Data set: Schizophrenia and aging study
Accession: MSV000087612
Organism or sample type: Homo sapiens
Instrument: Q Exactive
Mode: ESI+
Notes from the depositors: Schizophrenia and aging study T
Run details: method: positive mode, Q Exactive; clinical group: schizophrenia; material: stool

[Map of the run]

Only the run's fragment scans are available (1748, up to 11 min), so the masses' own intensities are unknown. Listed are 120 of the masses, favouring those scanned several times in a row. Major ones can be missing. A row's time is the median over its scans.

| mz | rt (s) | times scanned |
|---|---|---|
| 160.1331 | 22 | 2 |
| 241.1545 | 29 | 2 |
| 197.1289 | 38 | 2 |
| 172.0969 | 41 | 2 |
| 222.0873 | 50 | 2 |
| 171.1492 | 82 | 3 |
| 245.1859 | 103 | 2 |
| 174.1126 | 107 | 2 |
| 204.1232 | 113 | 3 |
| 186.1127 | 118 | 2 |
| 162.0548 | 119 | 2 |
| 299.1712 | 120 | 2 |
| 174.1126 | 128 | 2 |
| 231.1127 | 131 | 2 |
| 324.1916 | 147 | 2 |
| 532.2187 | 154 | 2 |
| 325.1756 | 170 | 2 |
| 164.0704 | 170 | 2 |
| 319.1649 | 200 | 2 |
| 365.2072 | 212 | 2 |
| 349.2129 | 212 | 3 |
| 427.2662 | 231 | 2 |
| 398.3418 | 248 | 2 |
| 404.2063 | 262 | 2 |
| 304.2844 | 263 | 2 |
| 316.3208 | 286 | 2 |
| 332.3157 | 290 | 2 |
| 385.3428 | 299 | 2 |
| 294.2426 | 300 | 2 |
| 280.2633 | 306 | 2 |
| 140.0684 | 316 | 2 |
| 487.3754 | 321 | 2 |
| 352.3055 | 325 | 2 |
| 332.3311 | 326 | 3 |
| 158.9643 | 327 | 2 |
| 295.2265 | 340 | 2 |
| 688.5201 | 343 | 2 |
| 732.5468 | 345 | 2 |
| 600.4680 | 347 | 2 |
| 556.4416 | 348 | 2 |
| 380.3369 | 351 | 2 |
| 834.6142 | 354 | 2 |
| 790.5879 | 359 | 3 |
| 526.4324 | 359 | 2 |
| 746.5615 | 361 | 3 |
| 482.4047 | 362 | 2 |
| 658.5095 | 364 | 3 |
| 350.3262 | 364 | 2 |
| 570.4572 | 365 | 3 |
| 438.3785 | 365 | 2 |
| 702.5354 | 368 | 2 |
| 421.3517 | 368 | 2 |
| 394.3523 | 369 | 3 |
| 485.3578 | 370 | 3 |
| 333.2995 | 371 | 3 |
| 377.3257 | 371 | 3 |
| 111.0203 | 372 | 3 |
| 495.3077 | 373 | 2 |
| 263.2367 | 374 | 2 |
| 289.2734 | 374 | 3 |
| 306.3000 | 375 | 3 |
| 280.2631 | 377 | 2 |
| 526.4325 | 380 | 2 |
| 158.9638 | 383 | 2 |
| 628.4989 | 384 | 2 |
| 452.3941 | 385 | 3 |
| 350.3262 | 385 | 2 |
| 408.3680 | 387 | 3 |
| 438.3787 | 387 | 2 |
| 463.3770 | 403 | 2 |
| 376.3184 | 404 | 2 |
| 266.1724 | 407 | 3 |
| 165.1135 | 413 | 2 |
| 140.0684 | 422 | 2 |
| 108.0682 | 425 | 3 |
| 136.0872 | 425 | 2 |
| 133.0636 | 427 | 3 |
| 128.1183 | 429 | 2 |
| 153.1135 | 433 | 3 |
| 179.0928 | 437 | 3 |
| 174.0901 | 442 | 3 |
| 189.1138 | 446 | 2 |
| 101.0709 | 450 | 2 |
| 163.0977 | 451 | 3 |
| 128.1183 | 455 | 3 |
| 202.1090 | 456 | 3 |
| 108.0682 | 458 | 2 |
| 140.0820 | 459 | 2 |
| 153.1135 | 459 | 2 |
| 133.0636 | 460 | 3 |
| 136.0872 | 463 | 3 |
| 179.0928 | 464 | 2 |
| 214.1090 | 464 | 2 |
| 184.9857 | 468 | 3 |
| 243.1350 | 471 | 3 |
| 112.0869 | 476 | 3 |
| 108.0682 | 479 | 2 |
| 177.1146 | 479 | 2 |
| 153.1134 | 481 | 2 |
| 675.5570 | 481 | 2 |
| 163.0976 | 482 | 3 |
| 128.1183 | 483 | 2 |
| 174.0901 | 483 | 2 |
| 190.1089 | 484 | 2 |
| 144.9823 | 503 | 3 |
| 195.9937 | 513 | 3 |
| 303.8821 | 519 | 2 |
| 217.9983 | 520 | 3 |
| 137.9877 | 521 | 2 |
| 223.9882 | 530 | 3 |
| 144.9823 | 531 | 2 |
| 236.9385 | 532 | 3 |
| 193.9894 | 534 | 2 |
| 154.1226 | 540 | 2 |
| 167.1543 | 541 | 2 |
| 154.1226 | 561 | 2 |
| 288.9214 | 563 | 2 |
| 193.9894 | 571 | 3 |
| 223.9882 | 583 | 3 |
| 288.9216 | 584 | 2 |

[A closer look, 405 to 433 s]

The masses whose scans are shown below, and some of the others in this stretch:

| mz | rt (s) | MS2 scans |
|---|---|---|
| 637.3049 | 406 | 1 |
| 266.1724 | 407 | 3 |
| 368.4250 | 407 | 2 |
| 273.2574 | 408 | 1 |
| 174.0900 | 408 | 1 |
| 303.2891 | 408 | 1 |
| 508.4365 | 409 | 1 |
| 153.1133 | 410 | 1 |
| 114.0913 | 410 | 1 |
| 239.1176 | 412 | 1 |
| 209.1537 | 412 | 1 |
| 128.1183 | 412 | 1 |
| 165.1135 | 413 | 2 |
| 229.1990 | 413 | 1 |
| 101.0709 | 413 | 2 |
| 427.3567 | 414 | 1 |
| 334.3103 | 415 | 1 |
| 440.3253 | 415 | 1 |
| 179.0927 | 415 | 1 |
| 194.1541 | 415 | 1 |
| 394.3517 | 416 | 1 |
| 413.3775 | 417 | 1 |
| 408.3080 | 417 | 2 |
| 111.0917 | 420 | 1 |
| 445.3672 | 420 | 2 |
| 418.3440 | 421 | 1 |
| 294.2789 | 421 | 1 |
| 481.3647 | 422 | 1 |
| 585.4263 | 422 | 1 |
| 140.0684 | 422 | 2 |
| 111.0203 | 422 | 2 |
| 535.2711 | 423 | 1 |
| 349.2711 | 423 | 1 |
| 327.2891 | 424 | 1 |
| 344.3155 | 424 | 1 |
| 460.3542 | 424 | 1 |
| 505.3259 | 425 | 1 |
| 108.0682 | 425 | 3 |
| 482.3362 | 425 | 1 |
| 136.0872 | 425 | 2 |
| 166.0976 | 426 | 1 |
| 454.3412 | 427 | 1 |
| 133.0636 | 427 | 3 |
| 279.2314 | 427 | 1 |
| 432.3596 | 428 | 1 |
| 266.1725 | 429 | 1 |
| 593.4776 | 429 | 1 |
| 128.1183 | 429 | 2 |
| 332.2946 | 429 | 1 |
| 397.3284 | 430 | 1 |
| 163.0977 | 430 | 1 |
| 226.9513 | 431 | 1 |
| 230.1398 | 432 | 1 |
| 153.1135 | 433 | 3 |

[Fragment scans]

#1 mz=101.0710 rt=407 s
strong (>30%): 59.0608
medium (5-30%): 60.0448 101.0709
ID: Likely formula C4H8N2O ([M+H]+, ion C4H9N2O+).
Assigned peaks:
- m/z 59.0608 C2H7N2+
- m/z 60.0448 C2H6NO+
- m/z 101.0709 precursor
Candidates for C4H8N2O [M+H]+, with the chance of each:
- N-(1-aminoethylidene)acetamide, CC(=O)N=C(C)N 0.20
- N-(methyliminomethyl)acetamide, CN=CNC(C)=O 0.05
- none of these 0.75

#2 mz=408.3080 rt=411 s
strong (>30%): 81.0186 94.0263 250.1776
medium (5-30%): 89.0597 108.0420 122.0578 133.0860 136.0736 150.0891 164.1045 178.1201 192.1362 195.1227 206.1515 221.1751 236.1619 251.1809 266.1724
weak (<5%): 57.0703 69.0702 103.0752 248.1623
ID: Small ions: 133.0860 C6H13O3+, 89.0597 C4H9O2+. Possible markers: 89.0597 (polyethylene glycol unit). No formula scored well. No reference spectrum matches.

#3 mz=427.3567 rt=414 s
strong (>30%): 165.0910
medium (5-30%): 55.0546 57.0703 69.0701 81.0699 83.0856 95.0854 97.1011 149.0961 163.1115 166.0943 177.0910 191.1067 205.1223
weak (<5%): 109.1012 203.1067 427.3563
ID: Composition C29H47O2+; not identified further.
Assigned peaks:
- m/z 55.0546 C4H7+
- m/z 57.0703 C4H9+
- m/z 69.0701 C5H9+
- m/z 81.0699 C6H9+
- m/z 83.0856 C6H11+
- m/z 95.0854 C7H11+
- m/z 97.1011 C7H13+
- m/z 109.1012 C8H13+
- m/z 149.0961 C10H13O+
- m/z 163.1115 C11H15O+
- m/z 165.0910 C10H13O2+
- m/z 177.0910 C11H13O2+
- m/z 191.1067 C12H15O2+
- m/z 203.1067 C13H15O2+
- m/z 205.1223 C13H17O2+
- m/z 427.3563 precursor

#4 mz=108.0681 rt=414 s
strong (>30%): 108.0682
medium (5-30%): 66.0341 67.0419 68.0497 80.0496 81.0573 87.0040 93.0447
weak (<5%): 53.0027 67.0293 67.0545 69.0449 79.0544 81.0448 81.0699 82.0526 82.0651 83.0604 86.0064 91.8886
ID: Neutral losses: HCN to 81.0573. Small ions: 93.0447 C5H5N2+, 81.0448 C4H5N2+, 80.0496 C5H6N+, 79.0544 C6H7+, 69.0449 C3H5N2+, 68.0497 C4H6N+, 67.0545 C5H7+, 67.0293 C3H3N2+, 66.0341 C4H4N+. No formula scored well. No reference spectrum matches.

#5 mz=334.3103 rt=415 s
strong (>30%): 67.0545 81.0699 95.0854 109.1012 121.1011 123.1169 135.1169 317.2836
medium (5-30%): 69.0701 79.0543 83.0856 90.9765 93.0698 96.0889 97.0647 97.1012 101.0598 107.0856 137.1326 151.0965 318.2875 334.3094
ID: Composition C22H40NO+; not identified further.
Assigned peaks:
- m/z 67.0545 C5H7+
- m/z 69.0701 C5H9+
- m/z 79.0543 C6H7+
- m/z 81.0699 C6H9+
- m/z 83.0856 C6H11+
- m/z 93.0698 C7H9+
- m/z 95.0854 C7H11+
- m/z 97.0647 C6H9O+
- m/z 97.1012 C7H13+
- m/z 107.0856 C8H11+
- m/z 109.1012 C8H13+
- m/z 121.1011 C9H13+
- m/z 123.1169 C9H15+
- m/z 135.1169 C10H15+
- m/z 137.1326 C10H17+
- m/z 317.2836 C22H37O+
- m/z 334.3094 precursor

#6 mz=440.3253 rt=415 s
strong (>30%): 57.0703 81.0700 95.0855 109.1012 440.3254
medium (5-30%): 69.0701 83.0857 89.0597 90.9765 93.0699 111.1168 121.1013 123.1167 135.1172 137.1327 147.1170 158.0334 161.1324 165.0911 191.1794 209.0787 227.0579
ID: Small ions: 165.0911 C10H13O2+, 161.1324 C12H17+, 147.1170 C11H15+, 137.1327 C10H17+, 135.1172 C10H15+, 123.1167 C9H15+, 121.1013 C9H13+, 111.1168 C8H15+, 109.1012 C8H13+, 95.0855 C7H11+, 93.0699 C7H9+, 89.0597 C4H9O2+, 83.0857 C6H11+, 81.0700 C6H9+, 69.0701 C5H9+, 57.0703 C4H9+. Possible markers: 89.0597 (polyethylene glycol unit). No formula scored well. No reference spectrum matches.

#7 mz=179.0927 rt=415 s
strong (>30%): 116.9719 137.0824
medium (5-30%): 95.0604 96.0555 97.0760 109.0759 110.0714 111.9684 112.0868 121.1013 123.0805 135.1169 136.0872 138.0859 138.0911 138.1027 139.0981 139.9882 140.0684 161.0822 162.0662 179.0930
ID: Ion formula probably C8H11N4O+.
Assigned peaks:
- m/z 95.0604 C5H7N2+
- m/z 96.0555 C4H6N3+
- m/z 97.0760 C5H9N2+
- m/z 109.0759 C6H9N2+
- m/z 110.0714 C5H8N3+
- m/z 112.0868 C5H10N3+
- m/z 136.0872 C7H10N3+
- m/z 137.0824 C6H9N4+
- m/z 161.0822 C8H9N4+
- m/z 162.0662 C8H8N3O+
- m/z 179.0930 precursor

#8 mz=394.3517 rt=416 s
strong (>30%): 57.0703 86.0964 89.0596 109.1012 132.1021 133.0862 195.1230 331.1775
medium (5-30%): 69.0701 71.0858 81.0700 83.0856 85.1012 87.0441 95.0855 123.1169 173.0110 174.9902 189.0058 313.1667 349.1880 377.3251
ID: Ion formula probably C21H48NO5+. This scan alone may not settle the call.
Assigned peaks:
- m/z 57.0703 C4H9+
- m/z 69.0701 C5H9+
- m/z 71.0858 C5H11+
- m/z 81.0700 C6H9+
- m/z 83.0856 C6H11+
- m/z 85.1012 C6H13+
- m/z 87.0441 C4H7O2+
- m/z 95.0855 C7H11+
- m/z 109.1012 C8H13+
- m/z 123.1169 C9H15+
- m/z 195.1230 C8H19O5+
- m/z 377.3251 C21H45O5+

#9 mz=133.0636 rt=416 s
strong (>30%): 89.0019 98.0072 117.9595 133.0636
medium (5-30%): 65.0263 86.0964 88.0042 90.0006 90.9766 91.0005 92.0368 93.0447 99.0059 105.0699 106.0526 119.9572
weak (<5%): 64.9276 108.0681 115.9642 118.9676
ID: Small ions: 105.0699 C8H9+, 93.0447 C5H5N2+, 86.0964 C5H12N+. No formula scored well. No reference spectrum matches.

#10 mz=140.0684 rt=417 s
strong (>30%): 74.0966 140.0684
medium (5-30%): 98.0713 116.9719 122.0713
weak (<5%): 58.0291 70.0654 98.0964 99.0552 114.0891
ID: Small ions: 99.0552 C4H7N2O+, 98.0713 C4H8N3+. No formula scored well. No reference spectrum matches.

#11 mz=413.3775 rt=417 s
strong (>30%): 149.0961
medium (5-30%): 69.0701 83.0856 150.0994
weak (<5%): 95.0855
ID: Composition C29H49O+; not identified further.
Assigned peaks:
- m/z 69.0701 C5H9+
- m/z 83.0856 C6H11+
- m/z 95.0855 C7H11+
- m/z 149.0961 C10H13O+

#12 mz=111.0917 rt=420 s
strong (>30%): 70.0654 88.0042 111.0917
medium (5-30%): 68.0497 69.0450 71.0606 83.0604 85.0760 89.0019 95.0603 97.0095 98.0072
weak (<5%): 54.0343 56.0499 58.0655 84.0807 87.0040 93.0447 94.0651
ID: Composition C6H11N2+; not identified further.
Assigned peaks:
- m/z 54.0343 C3H4N+
- m/z 56.0499 C3H6N+
- m/z 58.0655 C3H8N+
- m/z 68.0497 C4H6N+
- m/z 69.0450 C3H5N2+
- m/z 70.0654 C4H8N+
- m/z 71.0606 C3H7N2+
- m/z 83.0604 C4H7N2+
- m/z 84.0807 C5H10N+
- m/z 85.0760 C4H9N2+
- m/z 94.0651 C6H8N+
- m/z 95.0603 C5H7N2+
- m/z 111.0917 precursor

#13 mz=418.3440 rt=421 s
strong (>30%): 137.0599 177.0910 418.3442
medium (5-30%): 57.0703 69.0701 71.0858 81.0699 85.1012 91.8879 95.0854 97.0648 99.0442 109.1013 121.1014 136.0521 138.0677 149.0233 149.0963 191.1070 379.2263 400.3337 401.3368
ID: Neutral losses: H2O to 400.3337. Small ions: 149.0963 C10H13O+, 137.0599 C8H9O2+, 121.1014 C9H13+, 109.1013 C8H13+, 99.0442 C5H7O2+, 97.0648 C6H9O+, 95.0854 C7H11+, 85.1012 C6H13+, 81.0699 C6H9+, 71.0858 C5H11+, 69.0701 C5H9+, 57.0703 C4H9+. Ranked ion formulas (unconfirmed): C23H49NO3P+ 0.26. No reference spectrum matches.

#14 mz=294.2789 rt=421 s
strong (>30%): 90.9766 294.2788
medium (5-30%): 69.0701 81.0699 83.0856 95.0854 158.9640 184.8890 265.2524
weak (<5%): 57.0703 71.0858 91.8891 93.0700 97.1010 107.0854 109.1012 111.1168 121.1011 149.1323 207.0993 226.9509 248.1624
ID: Small ions: 149.1323 C11H17+, 121.1011 C9H13+, 111.1168 C8H15+, 109.1012 C8H13+, 107.0854 C8H11+, 97.1010 C7H13+, 95.0854 C7H11+, 93.0700 C7H9+, 83.0856 C6H11+, 81.0699 C6H9+, 71.0858 C5H11+, 69.0701 C5H9+, 57.0703 C4H9+. No formula scored well. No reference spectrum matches.

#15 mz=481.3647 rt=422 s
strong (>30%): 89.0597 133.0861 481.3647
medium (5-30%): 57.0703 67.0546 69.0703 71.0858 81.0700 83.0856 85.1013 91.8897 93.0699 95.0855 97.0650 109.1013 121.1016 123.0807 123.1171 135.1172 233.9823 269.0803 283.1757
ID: Composition C30H50NaO3+; not identified further. Another ion of the same compound would help confirm this.
Assigned peaks:
- m/z 57.0703 C4H9+
- m/z 67.0546 C5H7+
- m/z 69.0703 C5H9+
- m/z 71.0858 C5H11+
- m/z 81.0700 C6H9+
- m/z 83.0856 C6H11+
- m/z 85.1013 C6H13+
- m/z 93.0699 C7H9+
- m/z 95.0855 C7H11+
- m/z 97.0650 C6H9O+
- m/z 109.1013 C8H13+
- m/z 121.1016 C9H13+
- m/z 123.0807 C8H11O+
- m/z 123.1171 C9H15+
- m/z 135.1172 C10H15+
- m/z 481.3647 precursor

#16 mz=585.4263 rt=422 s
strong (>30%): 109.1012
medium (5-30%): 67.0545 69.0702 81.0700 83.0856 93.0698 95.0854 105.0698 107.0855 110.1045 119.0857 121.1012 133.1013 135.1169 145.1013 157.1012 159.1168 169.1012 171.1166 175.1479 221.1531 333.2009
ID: Small ions: 171.1166 C13H15+, 169.1012 C13H13+, 159.1168 C12H15+, 157.1012 C12H13+, 145.1013 C11H13+, 135.1169 C10H15+, 133.1013 C10H13+, 121.1012 C9H13+, 119.0857 C9H11+, 109.1012 C8H13+, 107.0855 C8H11+, 105.0698 C8H9+, 95.0854 C7H11+, 93.0698 C7H9+, 83.0856 C6H11+, 81.0700 C6H9+, 69.0702 C5H9+, 67.0545 C5H7+. No formula scored well. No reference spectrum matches.

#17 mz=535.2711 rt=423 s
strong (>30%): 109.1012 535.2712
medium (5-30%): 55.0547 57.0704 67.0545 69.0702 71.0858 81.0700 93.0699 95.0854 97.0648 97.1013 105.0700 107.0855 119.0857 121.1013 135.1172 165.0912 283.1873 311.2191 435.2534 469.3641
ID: Small ions: 165.0912 C10H13O2+, 135.1172 C10H15+, 121.1013 C9H13+, 119.0857 C9H11+, 109.1012 C8H13+, 107.0855 C8H11+, 105.0700 C8H9+, 97.1013 C7H13+, 97.0648 C6H9O+, 95.0854 C7H11+, 93.0699 C7H9+, 81.0700 C6H9+, 71.0858 C5H11+, 69.0702 C5H9+, 67.0545 C5H7+, 57.0704 C4H9+, 55.0547 C4H7+. No formula scored well. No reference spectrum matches.

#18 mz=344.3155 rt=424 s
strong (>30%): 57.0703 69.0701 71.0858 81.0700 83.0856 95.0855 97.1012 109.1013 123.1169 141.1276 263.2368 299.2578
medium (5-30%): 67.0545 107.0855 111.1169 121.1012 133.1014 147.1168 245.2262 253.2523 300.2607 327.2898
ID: Composition C20H42NO3+; not identified further.
Assigned peaks:
- m/z 57.0703 C4H9+
- m/z 67.0545 C5H7+
- m/z 69.0701 C5H9+
- m/z 71.0858 C5H11+
- m/z 81.0700 C6H9+
- m/z 83.0856 C6H11+
- m/z 95.0855 C7H11+
- m/z 97.1012 C7H13+
- m/z 107.0855 C8H11+
- m/z 109.1013 C8H13+
- m/z 111.1169 C8H15+
- m/z 121.1012 C9H13+
- m/z 123.1169 C9H15+
- m/z 133.1014 C10H13+
- m/z 141.1276 C9H17O+
- m/z 147.1168 C11H15+
- m/z 245.2262 C18H29+
- m/z 253.2523 C17H33O+
- m/z 263.2368 C18H31O+
- m/z 299.2578 C18H35O3+
- m/z 327.2898 C20H39O3+

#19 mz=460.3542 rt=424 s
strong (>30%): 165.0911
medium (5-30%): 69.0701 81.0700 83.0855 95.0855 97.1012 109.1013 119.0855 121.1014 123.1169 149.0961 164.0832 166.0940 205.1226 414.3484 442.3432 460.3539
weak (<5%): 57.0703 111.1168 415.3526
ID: Neutral losses: CH2O2 to 414.3484. Ranked ion formulas (unconfirmed): C25H51NO4P+ 0.53; C27H46N3O3+ 0.45. Top candidate: [M+H]+ of C25H50NO4P. If C25H51NO4P+: fragment formulas: 442.3432 C25H49NO3P+, 149.0961 C10H13O+, 123.1169 C9H15+, 121.1014 C9H13+, 119.0855 C9H11+, 111.1168 C8H15+, 109.1013 C8H13+, 97.1012 C7H13+, 95.0855 C7H11+, 83.0855 C6H11+, 81.0700 C6H9+, 69.0701 C5H9+, 57.0703 C4H9+. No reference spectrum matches.

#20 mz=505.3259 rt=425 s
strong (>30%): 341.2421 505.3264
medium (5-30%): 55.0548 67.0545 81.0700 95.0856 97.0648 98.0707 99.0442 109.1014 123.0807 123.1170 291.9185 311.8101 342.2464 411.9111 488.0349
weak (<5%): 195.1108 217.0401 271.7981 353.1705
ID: Small ions: 123.1170 C9H15+, 123.0807 C8H11O+, 109.1014 C8H13+, 99.0442 C5H7O2+, 97.0648 C6H9O+, 95.0856 C7H11+, 81.0700 C6H9+, 67.0545 C5H7+, 55.0548 C4H7+. No formula scored well. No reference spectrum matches.

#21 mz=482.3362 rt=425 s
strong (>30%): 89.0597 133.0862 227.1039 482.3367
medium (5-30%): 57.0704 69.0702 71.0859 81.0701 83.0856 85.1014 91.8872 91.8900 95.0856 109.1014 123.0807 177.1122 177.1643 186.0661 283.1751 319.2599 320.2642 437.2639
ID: Small ions: 133.0862 C6H13O3+, 123.0807 C8H11O+, 109.1014 C8H13+, 95.0856 C7H11+, 89.0597 C4H9O2+, 85.1014 C6H13+, 83.0856 C6H11+, 81.0701 C6H9+, 71.0859 C5H11+, 69.0702 C5H9+, 57.0704 C4H9+. Possible markers: 133.0862 (polyethylene glycol unit), 89.0597 (polyethylene glycol unit). No formula scored well. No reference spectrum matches.

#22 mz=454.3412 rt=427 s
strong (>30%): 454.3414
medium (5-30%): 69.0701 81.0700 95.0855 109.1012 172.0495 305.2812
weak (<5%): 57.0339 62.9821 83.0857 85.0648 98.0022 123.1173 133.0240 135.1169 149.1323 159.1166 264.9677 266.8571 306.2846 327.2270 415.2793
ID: Small ions: 159.1166 C12H15+, 149.1323 C11H17+, 135.1169 C10H15+, 123.1173 C9H15+, 109.1012 C8H13+, 95.0855 C7H11+, 85.0648 C5H9O+, 83.0857 C6H11+, 81.0700 C6H9+, 69.0701 C5H9+, 57.0339 C3H5O+. No formula scored well. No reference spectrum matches.

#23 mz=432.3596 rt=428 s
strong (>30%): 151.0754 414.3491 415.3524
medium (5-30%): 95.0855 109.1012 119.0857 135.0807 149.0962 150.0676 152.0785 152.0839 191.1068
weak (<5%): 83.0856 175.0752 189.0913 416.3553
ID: Neutral losses: H2O to 414.3491. Small ions: 149.0962 C10H13O+, 135.0807 C9H11O+, 119.0857 C9H11+, 109.1012 C8H13+, 95.0855 C7H11+. No formula scored well. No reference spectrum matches.

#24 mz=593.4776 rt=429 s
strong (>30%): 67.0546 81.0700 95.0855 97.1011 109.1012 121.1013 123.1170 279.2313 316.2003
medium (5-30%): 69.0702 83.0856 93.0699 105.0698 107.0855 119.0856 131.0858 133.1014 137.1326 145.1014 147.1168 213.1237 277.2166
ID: Composition C36H65O6+; not identified further. Class: Fatty Acyls.
Assigned peaks:
- m/z 67.0546 C5H7+
- m/z 69.0702 C5H9+
- m/z 81.0700 C6H9+
- m/z 83.0856 C6H11+
- m/z 93.0699 C7H9+
- m/z 95.0855 C7H11+
- m/z 97.1011 C7H13+
- m/z 105.0698 C8H9+
- m/z 107.0855 C8H11+
- m/z 109.1012 C8H13+
- m/z 119.0856 C9H11+
- m/z 121.1013 C9H13+
- m/z 123.1170 C9H15+
- m/z 131.0858 C10H11+
- m/z 133.1014 C10H13+
- m/z 137.1326 C10H17+
- m/z 145.1014 C11H13+
- m/z 147.1168 C11H15+
- m/z 277.2166 C18H29O2+
- m/z 279.2313 C18H31O2+

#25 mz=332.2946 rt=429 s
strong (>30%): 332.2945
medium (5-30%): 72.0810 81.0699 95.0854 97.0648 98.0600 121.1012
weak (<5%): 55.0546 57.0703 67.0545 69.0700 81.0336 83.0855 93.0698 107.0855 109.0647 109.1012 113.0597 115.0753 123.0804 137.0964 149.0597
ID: A weak lead: FA 18:3 amide of pyrrolidine, C22H37NO, [M+H]+.
Assigned peaks:
- m/z 55.0546 C4H7+
- m/z 57.0703 C4H9+
- m/z 67.0545 C5H7+
- m/z 69.0700 C5H9+
- m/z 72.0810 C4H10N+
- m/z 81.0336 C5H5O+
- m/z 81.0699 C6H9+
- m/z 83.0855 C6H11+
- m/z 93.0698 C7H9+
- m/z 95.0854 C7H11+
- m/z 97.0648 C6H9O+
- m/z 98.0600 C5H8NO+
- m/z 107.0855 C8H11+
- m/z 109.0647 C7H9O+
- m/z 109.1012 C8H13+
- m/z 121.1012 C9H13+
- m/z 123.0804 C8H11O+
- m/z 137.0964 C9H13O+
- m/z 332.2945 precursor

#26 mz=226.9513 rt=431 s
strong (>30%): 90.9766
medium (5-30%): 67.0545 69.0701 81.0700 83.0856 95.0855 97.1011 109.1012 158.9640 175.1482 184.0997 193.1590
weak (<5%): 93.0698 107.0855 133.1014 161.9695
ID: Likely salt cluster ion.

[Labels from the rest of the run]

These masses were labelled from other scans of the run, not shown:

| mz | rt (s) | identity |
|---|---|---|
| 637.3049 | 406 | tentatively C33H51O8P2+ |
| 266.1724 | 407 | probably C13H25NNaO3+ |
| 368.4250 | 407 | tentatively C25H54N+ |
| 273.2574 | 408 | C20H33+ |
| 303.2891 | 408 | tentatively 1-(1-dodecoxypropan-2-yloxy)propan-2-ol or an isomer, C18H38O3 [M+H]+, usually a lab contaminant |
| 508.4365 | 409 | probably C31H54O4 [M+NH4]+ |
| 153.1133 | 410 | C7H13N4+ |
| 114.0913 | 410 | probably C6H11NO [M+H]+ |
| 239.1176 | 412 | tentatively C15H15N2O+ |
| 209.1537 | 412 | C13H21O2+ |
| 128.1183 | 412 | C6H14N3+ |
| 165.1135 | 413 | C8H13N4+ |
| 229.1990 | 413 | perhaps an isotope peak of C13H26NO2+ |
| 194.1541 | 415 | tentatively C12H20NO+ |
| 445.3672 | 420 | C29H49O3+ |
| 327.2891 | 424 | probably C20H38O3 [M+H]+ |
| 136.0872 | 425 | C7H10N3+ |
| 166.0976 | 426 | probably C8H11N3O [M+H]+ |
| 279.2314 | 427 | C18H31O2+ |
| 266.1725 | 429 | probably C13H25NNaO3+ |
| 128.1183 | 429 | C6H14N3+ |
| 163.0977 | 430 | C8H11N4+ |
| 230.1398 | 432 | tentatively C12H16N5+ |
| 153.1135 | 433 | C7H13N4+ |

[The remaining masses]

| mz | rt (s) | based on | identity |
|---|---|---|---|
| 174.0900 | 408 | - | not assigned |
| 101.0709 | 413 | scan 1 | probably C4H8N2O [M+H]+ |
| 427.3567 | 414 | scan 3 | C29H47O2+ |
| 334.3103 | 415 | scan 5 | C22H40NO+ |
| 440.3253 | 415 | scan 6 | not assigned |
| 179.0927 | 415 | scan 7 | tentatively C8H11N4O+ |
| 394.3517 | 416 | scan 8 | tentatively C21H48NO5+ |
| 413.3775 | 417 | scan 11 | C29H49O+ |
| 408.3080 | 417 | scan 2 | not assigned |
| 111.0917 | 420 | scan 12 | C6H11N2+ |
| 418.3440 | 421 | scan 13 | not assigned |
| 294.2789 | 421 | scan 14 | not assigned |
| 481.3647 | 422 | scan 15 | probably C30H50NaO3+ |
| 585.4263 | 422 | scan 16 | not assigned |
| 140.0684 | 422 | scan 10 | not assigned |
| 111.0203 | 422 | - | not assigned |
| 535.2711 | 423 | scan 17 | not assigned |
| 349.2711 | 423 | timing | probably [M+Na]+ of the molecule that gives 327.2891 (C20H38O3) |
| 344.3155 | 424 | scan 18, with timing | probably [M+NH4]+ of the molecule that gives 327.2891 (C20H38O3) |
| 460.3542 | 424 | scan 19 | not assigned |
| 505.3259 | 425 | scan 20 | not assigned |
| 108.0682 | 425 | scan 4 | not assigned |
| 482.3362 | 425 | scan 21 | not assigned |
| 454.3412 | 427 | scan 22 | not assigned |
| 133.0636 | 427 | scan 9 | not assigned |
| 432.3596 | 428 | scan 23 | not assigned |
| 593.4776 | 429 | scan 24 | C36H65O6+ |
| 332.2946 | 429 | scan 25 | tentatively FA 18:3 amide of pyrrolidine, C22H37NO [M+H]+ |
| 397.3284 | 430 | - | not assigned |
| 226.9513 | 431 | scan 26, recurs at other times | probably a salt cluster ion (perhaps background, or a peak's tail) |

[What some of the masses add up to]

- At 424 s, 3 masses probably come from one molecule, C20H38O3: 327.2891 [M+H]+, 349.2711 [M+Na]+ and 344.3155 [M+NH4]+.